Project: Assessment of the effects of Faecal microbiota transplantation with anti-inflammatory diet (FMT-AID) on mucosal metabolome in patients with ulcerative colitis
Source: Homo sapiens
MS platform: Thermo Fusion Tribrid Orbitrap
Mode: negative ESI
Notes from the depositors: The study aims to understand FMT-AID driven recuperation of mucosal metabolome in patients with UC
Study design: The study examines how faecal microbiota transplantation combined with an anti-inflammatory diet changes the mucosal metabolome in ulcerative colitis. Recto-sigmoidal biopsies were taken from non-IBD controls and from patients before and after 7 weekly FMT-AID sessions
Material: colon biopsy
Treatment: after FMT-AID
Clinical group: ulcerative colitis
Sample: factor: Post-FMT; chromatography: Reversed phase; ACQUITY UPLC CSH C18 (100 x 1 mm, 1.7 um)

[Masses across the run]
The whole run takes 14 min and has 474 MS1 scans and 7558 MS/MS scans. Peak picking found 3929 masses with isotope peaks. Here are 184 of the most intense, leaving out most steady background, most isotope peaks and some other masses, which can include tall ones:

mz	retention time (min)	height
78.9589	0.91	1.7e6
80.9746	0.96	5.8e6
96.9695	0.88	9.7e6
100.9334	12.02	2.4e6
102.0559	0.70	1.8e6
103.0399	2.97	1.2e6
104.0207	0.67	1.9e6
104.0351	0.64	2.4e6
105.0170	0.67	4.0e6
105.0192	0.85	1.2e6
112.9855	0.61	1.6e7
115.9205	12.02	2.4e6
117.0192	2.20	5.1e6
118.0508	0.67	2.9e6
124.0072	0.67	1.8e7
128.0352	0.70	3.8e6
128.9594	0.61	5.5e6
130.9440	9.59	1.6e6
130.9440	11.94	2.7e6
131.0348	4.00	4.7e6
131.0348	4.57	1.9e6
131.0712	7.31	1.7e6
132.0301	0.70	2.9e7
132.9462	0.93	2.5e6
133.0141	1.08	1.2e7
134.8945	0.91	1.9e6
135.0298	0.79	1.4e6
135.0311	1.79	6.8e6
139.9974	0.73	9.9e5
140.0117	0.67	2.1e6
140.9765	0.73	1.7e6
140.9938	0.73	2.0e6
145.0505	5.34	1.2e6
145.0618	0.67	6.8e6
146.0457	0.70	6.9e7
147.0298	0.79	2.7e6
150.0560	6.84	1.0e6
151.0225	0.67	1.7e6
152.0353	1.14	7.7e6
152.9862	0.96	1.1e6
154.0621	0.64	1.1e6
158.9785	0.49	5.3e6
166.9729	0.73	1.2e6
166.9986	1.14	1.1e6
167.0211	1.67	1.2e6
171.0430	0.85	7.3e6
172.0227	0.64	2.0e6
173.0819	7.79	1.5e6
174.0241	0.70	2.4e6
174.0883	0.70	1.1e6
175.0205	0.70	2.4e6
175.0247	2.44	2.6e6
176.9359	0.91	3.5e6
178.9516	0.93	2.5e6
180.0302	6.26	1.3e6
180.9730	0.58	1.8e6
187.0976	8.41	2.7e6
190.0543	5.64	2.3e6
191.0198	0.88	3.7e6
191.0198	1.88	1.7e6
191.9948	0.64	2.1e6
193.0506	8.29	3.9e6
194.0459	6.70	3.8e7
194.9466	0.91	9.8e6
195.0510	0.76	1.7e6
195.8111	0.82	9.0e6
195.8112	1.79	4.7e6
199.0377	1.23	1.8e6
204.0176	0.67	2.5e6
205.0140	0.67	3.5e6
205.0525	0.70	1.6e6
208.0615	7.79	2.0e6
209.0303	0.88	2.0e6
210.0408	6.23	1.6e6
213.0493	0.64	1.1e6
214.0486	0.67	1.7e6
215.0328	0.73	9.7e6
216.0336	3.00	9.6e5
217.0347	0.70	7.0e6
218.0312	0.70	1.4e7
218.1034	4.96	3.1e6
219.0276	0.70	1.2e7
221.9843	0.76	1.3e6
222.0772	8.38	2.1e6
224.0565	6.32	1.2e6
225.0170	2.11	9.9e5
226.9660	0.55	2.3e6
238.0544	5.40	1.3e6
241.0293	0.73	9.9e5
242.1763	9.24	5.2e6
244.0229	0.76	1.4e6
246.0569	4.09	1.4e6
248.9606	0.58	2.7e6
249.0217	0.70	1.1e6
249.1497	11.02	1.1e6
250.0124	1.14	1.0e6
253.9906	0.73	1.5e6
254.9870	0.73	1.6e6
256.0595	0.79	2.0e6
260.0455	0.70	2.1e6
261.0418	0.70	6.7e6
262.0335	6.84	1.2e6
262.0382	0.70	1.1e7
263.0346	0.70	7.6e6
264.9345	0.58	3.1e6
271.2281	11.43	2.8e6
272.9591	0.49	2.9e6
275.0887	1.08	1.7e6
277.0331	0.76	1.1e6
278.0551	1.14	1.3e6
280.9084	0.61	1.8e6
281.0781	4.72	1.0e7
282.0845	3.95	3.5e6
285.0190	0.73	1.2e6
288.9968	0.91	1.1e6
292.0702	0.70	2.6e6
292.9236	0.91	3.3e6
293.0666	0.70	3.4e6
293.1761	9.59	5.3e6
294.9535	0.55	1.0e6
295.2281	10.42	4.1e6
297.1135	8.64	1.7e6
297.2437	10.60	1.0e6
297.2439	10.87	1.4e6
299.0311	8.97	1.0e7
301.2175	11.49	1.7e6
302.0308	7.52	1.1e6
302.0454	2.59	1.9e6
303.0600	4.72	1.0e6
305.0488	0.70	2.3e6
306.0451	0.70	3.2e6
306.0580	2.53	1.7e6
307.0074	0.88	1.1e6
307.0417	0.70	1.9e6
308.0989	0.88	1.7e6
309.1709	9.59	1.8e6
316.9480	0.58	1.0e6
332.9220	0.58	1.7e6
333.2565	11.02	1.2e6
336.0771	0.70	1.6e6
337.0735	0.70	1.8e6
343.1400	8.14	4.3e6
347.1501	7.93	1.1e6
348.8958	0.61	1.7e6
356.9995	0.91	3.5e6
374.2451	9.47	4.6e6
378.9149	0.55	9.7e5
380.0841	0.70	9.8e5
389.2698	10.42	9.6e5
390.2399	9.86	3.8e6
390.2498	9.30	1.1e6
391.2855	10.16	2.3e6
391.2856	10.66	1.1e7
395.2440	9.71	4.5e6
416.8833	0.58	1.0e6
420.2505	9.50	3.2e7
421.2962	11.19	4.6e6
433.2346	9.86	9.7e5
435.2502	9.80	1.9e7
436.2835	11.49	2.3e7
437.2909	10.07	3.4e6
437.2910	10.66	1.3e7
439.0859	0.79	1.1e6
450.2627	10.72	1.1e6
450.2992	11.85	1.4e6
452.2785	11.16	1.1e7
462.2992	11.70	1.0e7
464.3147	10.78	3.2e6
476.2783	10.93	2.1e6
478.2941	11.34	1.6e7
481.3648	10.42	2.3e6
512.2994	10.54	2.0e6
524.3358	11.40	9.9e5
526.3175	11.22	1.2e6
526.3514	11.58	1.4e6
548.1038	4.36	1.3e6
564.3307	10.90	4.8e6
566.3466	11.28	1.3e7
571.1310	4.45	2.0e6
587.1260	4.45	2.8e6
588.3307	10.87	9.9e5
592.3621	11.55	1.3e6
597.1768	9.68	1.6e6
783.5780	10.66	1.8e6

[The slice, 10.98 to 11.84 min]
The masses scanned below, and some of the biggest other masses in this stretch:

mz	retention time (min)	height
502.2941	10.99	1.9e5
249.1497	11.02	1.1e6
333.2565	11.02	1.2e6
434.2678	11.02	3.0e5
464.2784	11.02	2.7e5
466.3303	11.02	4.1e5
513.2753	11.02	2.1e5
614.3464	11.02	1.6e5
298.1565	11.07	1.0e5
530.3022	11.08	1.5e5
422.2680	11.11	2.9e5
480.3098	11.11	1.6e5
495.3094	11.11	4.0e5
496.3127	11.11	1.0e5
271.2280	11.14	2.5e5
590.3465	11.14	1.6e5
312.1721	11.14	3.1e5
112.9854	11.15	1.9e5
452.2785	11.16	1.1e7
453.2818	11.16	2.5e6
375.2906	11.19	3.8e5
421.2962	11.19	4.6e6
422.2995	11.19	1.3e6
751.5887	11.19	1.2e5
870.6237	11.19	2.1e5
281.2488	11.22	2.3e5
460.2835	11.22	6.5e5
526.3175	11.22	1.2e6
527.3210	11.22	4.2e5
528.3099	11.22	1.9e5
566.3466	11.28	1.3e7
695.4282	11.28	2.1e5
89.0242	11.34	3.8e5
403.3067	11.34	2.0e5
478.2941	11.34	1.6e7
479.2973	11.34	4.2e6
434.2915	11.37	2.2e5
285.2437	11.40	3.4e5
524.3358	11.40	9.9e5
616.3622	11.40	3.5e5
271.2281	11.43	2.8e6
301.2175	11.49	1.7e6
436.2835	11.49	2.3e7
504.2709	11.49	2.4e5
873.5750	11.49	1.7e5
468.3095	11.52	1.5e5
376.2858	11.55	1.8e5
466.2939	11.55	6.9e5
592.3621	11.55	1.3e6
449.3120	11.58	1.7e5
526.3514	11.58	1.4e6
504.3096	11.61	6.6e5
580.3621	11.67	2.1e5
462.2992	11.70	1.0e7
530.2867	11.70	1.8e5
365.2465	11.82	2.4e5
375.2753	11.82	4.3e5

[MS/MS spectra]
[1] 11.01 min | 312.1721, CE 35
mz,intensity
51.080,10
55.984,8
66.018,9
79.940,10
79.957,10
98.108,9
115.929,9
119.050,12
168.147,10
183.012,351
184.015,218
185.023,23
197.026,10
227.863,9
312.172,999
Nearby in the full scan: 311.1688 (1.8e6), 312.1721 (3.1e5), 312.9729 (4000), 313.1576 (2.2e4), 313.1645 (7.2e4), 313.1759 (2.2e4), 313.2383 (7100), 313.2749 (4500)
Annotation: C17H27O3S-; most likely C17H28O3S as [M-H]-. No structure assigned. What was isolated is the M+1 isotope of that ion.

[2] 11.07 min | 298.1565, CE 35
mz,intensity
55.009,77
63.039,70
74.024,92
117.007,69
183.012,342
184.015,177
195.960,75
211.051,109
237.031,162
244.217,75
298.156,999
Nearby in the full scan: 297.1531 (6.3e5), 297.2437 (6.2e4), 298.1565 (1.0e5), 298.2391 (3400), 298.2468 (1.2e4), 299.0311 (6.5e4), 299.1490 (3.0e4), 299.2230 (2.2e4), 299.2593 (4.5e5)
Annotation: The ion is C16H25O3S-. What was isolated is the M+1 isotope of that ion.

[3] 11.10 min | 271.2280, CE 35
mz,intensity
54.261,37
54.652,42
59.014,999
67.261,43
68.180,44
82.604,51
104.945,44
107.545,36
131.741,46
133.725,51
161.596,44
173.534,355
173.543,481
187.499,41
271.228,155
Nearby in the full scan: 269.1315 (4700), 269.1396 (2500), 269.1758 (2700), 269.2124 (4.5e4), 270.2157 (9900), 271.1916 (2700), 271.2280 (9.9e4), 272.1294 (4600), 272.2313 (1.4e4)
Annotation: The ion is C16H31O3-. This scan alone may not settle the call.
Assigned peaks:
59.014 = C2H3O2-
271.228 = C16H31O3- (precursor)

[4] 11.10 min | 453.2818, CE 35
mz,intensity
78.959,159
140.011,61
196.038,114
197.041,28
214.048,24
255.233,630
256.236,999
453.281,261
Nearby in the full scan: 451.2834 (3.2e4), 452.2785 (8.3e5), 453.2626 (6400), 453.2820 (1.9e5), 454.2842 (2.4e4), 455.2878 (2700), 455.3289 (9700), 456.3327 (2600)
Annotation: The ion is C21H43NO7P-. What was isolated is the M+1 isotope of that ion.

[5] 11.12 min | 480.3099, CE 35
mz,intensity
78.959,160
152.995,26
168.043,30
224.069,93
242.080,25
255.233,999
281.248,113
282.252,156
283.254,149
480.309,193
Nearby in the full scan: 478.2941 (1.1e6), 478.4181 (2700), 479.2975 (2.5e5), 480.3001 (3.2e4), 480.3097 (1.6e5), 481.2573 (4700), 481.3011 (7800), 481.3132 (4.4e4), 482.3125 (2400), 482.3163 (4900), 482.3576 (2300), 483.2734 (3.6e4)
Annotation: The ion is C23H47NO7P-. Likely class: Glycerophospholipids.
Assigned peaks:
78.959 = O3P-
224.069 = C7H15NO5P-
255.233 = C16H31O2-
281.248 = C18H33O2- (loss of C5H14NO5P)
480.309 = C23H47NO7P- (precursor)

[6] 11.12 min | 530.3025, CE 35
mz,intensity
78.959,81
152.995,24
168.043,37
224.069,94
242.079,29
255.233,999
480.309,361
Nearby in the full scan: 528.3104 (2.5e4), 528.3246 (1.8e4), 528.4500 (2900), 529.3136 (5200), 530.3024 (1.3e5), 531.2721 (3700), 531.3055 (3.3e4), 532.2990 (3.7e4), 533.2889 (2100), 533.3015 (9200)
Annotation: Probably LPC 16:0, C24H50NO7P, as [M+Cl]-.
Assigned peaks:
255.233 = C16H31O2-

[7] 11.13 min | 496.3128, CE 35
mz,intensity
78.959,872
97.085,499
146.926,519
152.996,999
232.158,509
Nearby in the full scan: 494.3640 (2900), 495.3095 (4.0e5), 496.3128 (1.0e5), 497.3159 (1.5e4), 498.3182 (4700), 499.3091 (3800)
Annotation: Tentative composition C24H48O8P-. What was isolated is the M+1 isotope of that ion.

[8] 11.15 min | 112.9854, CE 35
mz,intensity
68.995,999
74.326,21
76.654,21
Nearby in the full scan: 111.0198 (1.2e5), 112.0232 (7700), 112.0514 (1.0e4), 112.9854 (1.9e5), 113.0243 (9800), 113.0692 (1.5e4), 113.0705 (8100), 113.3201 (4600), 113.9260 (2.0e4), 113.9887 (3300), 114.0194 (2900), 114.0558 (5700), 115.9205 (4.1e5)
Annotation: C2F3O2-; most likely C2HF3O2 as [M-H]-. No structure assigned. This scan alone may not settle the call.
Assigned peaks:
68.995 = CF3- (loss of CO2)
Structure candidates for C2HF3O2 [M-H]-, most likely first:
Trifluoroacetic acid, O=C(O)C(F)(F)F (44%)
2,2-difluoro-2-hydroxyacetyl fluoride, O=C(F)C(O)(F)F (12%)
fluoro 2,2-difluoroacetate, O=C(OF)C(F)F (3%)
not listed (41%)

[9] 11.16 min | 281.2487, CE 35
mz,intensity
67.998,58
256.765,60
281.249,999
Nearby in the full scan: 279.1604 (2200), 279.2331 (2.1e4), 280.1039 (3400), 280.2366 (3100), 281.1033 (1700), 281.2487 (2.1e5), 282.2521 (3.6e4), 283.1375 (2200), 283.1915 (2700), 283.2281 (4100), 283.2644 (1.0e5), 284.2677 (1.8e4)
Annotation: Tentative composition C18H33O2-. This scan alone may not settle the call.

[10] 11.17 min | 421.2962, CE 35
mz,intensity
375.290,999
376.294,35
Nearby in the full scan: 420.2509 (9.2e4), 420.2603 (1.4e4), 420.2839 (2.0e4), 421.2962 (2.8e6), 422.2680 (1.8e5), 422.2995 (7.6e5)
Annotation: The ion is C25H41O5-.
Assigned peaks:
375.290 = C24H39O3- (loss of CH2O2)

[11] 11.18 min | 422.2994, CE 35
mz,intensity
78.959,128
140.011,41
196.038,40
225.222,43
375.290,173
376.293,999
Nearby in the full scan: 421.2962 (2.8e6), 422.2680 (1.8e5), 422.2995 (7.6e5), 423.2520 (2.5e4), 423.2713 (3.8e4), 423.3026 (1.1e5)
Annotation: The ion is C25H41O5-. What was isolated is the M+1 isotope of that ion.

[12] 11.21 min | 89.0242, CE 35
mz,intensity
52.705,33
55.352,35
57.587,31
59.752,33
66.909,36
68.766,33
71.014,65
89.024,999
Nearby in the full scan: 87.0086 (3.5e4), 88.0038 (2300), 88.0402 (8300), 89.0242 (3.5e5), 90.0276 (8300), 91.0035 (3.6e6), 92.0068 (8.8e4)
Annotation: The ion is C3H5O3-. This scan alone may not settle the call.

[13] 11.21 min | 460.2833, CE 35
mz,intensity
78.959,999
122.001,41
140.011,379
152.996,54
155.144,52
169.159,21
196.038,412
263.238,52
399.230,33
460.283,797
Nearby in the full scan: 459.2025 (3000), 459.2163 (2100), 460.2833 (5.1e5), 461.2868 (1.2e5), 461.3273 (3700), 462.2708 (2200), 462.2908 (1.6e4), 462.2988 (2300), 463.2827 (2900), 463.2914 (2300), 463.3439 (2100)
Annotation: The ion is C23H43NO6P-.
Assigned peaks:
78.959 = O3P-
122.001 = C2H5NO3P-
140.011 = C2H7NO4P-
152.996 = C3H6O5P-
155.144 = C10H19O-
196.038 = C5H11NO5P-
263.238 = C18H31O- (loss of C5H12NO5P)
460.283 = C23H43NO6P- (precursor)

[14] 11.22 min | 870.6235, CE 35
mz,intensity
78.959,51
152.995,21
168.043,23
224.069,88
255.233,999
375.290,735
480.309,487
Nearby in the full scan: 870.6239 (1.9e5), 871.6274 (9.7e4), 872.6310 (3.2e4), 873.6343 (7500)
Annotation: Tentative composition C48H89NO10P-.
Assigned peaks:
78.959 = O3P-
224.069 = C7H15NO5P-
255.233 = C16H31O2-
375.290 = C24H39O3-
480.309 = C23H47NO7P-

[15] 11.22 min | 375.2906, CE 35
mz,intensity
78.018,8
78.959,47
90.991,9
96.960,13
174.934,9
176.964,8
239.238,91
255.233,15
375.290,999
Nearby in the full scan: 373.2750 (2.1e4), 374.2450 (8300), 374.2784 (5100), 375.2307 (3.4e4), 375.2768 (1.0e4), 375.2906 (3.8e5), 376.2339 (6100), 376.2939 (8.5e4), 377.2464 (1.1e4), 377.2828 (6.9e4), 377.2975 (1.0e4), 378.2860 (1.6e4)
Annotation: Comes out with scan 10, and the two masses fit one molecule, C24H40O3, as [M+HCOO]- there and [M-H]- here. So this ion is probably C24H39O3-.
Assigned peaks:
239.238 = C16H31O- (loss of C8H8O2)
255.233 = C16H31O2- (loss of C8H8O)
375.290 = C24H39O3- (precursor)

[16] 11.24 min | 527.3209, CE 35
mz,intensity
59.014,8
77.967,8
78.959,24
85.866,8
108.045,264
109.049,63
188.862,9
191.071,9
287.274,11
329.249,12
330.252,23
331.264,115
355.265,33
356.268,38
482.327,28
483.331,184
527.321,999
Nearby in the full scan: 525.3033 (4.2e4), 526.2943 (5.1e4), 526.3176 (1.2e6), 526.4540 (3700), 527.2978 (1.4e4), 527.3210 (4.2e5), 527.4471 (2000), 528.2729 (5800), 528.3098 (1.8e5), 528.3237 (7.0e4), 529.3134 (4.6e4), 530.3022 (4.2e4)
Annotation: [M-H]- of C31H45NO6; a weak lead is CC(CCC(=O)O)C1CCC2C3C(O)CC4CC(Nc5c(O)cccc5C(=O)O)CCC4(C)C3CCC12C or something close to it. What was isolated is the M+1 isotope of that ion.

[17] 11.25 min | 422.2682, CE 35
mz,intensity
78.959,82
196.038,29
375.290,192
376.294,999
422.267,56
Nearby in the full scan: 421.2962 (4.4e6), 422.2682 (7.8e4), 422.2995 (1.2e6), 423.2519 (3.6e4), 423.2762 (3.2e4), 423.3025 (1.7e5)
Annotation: The ion is C20H41NO6P-. This scan alone may not settle the call. Some main peaks are unassigned, so the spectrum may be mixed. The spectrum may be mixed.

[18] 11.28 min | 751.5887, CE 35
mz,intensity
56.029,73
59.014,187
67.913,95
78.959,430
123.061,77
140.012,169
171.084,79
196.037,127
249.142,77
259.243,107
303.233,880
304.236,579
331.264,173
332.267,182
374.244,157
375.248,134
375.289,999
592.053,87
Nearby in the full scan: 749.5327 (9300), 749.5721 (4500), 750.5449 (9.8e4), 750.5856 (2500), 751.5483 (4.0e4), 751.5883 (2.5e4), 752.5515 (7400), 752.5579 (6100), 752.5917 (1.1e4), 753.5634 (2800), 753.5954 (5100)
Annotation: Elutes with scan 10, and together they fit one molecule, C24H40O3, as [M+HCOO]- there and [2M-H]- here. The ion is then C48H79O6-.
Assigned peaks:
59.014 = C2H3O2-
140.012 = C6H4O4-•
196.037 = C9H8O5-•
259.243 = C19H31-
303.233 = C20H31O2-
331.264 = C22H35O2-
375.289 = C24H39O3-

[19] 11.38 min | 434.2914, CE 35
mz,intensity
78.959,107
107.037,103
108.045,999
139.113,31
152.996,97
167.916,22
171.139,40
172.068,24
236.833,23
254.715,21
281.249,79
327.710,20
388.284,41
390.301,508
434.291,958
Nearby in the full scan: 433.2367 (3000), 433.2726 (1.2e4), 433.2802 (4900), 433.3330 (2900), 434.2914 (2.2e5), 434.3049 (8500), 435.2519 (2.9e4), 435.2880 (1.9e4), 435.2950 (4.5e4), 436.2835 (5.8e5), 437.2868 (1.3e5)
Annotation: The ion is C25H40NO5-.
Assigned peaks:
107.037 = C6H5NO-•
108.045 = C6H6NO-
171.139 = C10H19O2-
388.284 = C24H38NO3- (loss of CH2O2)
390.301 = C24H40NO3- (loss of CO2)
434.291 = C25H40NO5- (precursor)

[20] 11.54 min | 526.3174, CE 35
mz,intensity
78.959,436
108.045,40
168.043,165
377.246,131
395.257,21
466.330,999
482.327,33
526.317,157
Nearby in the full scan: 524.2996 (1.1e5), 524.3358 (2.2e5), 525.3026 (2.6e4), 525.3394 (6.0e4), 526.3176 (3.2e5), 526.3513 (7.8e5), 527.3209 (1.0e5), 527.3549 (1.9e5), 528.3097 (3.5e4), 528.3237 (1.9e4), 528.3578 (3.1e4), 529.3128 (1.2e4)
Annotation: The ion is C31H44NO6-. This scan alone may not settle the call. The spectrum may be mixed.

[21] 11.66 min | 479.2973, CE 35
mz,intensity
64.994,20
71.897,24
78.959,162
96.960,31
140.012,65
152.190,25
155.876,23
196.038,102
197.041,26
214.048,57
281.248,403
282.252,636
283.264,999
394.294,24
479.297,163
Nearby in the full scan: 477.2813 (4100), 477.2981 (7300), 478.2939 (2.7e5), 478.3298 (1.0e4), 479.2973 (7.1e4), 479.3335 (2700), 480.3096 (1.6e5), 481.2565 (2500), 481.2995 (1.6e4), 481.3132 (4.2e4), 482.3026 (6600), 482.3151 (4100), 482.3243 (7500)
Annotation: A weak lead: LPE 18:1, C23H46NO7P, [M-H]-. What was isolated is the M+1 isotope of that ion.

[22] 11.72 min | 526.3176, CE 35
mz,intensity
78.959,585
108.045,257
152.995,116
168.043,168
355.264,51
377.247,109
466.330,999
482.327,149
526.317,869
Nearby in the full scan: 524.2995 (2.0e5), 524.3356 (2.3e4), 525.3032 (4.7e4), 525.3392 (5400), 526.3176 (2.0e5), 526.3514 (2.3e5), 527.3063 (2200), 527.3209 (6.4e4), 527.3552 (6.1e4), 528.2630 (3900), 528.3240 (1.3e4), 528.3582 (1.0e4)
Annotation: The ion is C31H44NO6-. This scan alone may not settle the call. The spectrum may be mixed.

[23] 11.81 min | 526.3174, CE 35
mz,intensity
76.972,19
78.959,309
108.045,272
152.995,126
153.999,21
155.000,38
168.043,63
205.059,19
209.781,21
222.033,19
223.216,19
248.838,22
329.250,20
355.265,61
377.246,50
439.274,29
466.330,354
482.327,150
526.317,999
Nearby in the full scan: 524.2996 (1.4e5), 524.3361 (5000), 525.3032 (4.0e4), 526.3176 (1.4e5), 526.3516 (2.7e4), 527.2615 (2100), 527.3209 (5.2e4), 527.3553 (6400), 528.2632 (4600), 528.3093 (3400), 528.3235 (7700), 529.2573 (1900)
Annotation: The ion is C31H44NO6-.

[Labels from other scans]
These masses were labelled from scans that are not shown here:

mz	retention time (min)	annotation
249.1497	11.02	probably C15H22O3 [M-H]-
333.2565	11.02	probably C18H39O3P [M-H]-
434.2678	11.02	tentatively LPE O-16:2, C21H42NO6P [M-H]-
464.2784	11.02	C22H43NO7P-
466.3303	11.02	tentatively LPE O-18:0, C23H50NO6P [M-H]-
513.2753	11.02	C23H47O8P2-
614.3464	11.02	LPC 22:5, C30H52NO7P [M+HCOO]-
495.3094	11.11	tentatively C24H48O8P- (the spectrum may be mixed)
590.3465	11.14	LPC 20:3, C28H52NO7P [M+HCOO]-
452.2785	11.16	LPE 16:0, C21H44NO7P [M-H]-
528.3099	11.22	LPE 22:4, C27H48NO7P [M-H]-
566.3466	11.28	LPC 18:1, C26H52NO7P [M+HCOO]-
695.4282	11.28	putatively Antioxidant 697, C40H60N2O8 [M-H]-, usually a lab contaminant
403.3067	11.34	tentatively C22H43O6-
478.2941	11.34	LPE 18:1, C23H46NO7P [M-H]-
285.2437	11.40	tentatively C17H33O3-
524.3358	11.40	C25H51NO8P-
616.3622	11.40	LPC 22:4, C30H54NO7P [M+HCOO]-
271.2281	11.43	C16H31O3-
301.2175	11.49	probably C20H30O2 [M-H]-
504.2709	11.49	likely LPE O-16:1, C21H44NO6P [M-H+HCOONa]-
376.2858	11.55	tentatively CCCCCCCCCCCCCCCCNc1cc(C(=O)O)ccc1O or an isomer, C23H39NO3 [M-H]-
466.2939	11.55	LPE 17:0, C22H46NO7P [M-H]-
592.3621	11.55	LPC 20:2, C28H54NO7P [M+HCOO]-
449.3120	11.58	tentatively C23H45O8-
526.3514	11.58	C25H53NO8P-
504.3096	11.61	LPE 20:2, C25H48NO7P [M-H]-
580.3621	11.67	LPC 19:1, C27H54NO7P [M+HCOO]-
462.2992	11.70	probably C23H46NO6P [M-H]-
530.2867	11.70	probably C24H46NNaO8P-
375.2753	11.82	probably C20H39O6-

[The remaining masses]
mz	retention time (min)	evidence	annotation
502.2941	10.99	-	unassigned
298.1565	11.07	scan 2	perhaps an isotope peak of C16H25O3S-
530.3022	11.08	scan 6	likely LPC 16:0, C24H50NO7P [M+Cl]-
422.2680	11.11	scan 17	probably C20H41NO6P- (the spectrum may be mixed)
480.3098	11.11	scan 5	C23H47NO7P-
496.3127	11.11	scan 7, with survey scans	probably an isotope peak of 495.3094
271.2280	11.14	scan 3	probably C16H31O3-
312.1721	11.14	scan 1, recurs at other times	perhaps an isotope peak of C17H27O3S- (perhaps background, or a peak's tail)
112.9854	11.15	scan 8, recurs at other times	probably C2HF3O2 [M-H]- (perhaps background, or a peak's tail)
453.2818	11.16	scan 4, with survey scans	probably an isotope peak of 452.2785
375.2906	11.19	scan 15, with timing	probably [M-H]- of the molecule that gives 421.2962 (C24H40O3)
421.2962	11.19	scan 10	C25H41O5-, which with 375.2906 and 751.5887 fits [M+HCOO]- of C24H40O3
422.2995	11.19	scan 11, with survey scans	probably an isotope peak of 421.2962
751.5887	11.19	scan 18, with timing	probably [2M-H]- of the molecule that gives 421.2962 (C24H40O3)
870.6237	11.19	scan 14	tentatively C48H89NO10P-
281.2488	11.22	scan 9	tentatively C18H33O2-
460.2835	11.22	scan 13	C23H43NO6P-
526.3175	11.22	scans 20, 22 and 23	probably C31H44NO6- (the spectrum may be mixed)
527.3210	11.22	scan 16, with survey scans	probably an isotope peak of 526.3175
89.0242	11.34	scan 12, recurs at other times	probably C3H5O3- (perhaps background, or a peak's tail)
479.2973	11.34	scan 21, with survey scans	probably an isotope peak of 478.2941
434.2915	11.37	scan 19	C25H40NO5-
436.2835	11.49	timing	probably [M-H]- of the molecule that gives 504.2709 (likely LPE O-16:1)
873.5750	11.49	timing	probably [2M-H]- of the molecule that gives 504.2709 (likely LPE O-16:1)
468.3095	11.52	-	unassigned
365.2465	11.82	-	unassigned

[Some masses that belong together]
- At 11.19 min, 3 masses probably come from one molecule, C24H40O3: 421.2962 [M+HCOO]-, 375.2906 [M-H]- and 751.5887 [2M-H]-.
- At 11.49 min, 3 masses probably come from one molecule, likely LPE O-16:1 (C21H44NO6P): 504.2709 [M-H+HCOONa]-, 436.2835 [M-H]- and 873.5750 [2M-H]-.